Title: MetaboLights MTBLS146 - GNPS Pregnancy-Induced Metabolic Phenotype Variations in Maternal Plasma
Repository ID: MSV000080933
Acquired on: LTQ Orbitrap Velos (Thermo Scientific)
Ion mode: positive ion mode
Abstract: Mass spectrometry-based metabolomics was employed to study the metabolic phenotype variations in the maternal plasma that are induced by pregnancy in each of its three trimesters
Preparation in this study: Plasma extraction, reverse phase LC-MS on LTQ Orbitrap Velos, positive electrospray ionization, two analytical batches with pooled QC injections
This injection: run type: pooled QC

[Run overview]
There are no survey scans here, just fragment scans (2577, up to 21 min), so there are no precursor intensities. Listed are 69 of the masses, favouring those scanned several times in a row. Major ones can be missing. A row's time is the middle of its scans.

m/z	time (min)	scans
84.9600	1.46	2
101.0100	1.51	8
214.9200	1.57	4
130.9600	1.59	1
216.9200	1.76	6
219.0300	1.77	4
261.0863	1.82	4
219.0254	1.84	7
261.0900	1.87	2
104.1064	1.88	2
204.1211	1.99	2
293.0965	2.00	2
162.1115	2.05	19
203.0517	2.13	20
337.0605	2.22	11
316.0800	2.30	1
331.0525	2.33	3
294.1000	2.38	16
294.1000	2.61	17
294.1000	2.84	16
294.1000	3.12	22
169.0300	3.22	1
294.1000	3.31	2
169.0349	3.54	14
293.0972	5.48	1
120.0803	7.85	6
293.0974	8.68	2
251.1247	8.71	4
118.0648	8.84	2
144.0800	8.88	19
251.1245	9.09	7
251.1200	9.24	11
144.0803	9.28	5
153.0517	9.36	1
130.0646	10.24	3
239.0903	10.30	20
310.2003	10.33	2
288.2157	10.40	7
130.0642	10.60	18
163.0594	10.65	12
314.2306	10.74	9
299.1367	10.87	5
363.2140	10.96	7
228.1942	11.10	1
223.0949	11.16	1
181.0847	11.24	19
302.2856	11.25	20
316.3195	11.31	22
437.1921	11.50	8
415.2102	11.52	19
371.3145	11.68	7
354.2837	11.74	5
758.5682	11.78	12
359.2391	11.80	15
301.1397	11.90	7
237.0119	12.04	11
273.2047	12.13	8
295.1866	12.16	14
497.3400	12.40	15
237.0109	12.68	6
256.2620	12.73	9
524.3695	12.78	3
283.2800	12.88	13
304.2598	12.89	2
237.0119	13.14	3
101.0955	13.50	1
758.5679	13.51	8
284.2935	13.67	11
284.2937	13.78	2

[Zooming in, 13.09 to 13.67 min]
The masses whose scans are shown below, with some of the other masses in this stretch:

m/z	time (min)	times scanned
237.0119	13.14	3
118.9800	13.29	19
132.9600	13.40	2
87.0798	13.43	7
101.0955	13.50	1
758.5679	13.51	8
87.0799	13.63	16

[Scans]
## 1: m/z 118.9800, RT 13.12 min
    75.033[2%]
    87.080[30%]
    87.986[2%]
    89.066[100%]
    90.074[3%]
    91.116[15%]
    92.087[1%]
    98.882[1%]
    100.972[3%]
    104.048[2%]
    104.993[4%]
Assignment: Reads as inorganic or metal-containing ion. This scan alone may not settle the call. Confidence 0.78.

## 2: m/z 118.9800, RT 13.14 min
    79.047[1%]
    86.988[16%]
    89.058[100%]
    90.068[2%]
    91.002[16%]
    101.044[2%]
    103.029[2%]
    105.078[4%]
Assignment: Reads as inorganic or metal-containing ion. This scan alone may not settle the call. Confidence 0.78.

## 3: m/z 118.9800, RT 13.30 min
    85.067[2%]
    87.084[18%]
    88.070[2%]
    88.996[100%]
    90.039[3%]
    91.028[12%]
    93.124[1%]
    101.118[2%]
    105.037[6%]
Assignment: Reads as inorganic or metal-containing ion. This scan alone may not settle the call. Confidence 0.78.

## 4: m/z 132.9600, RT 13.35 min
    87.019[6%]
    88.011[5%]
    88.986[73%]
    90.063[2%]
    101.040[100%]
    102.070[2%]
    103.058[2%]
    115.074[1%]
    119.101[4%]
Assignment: Reads as inorganic or metal-containing ion. This scan alone may not settle the call. Confidence 0.78.

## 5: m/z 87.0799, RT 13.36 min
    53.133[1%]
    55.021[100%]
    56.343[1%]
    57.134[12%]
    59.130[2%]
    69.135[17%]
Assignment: Tentative composition C5H11O+. This scan alone may not settle the call. Some main peaks are unassigned, so the spectrum may be mixed.

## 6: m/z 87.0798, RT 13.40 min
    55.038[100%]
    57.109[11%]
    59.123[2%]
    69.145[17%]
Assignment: Tentative composition C5H11O+. This scan alone may not settle the call. Some main peaks are unassigned, so the spectrum may be mixed.

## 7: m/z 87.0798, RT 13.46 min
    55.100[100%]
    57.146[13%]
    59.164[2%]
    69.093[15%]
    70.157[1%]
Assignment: Tentative composition C5H11O+. This scan alone may not settle the call. Some main peaks are unassigned, so the spectrum may be mixed.

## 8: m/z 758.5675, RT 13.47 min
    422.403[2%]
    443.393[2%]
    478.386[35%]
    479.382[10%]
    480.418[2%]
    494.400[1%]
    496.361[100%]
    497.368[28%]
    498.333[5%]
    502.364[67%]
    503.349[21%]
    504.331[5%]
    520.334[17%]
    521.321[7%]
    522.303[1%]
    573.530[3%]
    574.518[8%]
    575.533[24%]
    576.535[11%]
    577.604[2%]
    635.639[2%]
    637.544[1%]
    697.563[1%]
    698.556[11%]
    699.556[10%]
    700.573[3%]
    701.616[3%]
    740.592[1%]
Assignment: Tentative composition C42H81NO8P+. This scan alone may not settle the call.

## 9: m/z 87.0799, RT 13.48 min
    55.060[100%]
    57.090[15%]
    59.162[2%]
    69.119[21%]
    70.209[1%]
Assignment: The ion is C5H11O+. This scan alone may not settle the call. Some main peaks are unassigned, so the spectrum may be mixed.

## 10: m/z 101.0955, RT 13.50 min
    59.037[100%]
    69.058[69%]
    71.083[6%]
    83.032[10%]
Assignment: The ion is C6H13O+. This scan alone may not settle the call. Some main peaks are unassigned, so the spectrum may be mixed.

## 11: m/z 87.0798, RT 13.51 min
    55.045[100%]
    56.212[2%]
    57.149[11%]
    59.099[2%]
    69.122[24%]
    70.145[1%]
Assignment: Tentative composition C5H11O+. This scan alone may not settle the call. Some main peaks are unassigned, so the spectrum may be mixed.

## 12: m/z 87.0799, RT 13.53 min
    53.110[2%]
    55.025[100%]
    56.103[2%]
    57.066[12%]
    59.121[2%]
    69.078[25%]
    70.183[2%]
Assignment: Tentative composition C5H11O+. This scan alone may not settle the call. Some main peaks are unassigned, so the spectrum may be mixed.

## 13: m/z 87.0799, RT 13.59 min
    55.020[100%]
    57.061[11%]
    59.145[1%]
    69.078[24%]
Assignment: Tentative composition C5H11O+. This scan alone may not settle the call. Some main peaks are unassigned, so the spectrum may be mixed.

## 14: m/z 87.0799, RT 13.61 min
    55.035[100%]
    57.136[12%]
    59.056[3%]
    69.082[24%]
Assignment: Tentative composition C5H11O+. This scan alone may not settle the call. Some main peaks are unassigned, so the spectrum may be mixed.

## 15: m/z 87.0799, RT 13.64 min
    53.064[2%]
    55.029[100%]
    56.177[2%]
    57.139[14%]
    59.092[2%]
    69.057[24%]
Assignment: Tentative composition C5H11O+. This scan alone may not settle the call. Some main peaks are unassigned, so the spectrum may be mixed.

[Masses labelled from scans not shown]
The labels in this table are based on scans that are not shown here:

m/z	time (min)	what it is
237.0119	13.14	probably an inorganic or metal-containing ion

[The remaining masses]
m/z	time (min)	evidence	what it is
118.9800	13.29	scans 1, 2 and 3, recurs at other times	probably an inorganic or metal-containing ion (perhaps background, or a peak's tail)
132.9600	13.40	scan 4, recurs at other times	probably an inorganic or metal-containing ion (perhaps background, or a peak's tail)
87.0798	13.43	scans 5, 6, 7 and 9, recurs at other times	tentatively C5H11O+ (the spectrum may be mixed) (perhaps background, or a peak's tail)
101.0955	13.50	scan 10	probably C6H13O+ (the spectrum may be mixed)
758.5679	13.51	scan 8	tentatively C42H81NO8P+
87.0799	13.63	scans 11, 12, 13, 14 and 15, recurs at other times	tentatively C5H11O+ (the spectrum may be mixed) (perhaps background, or a peak's tail)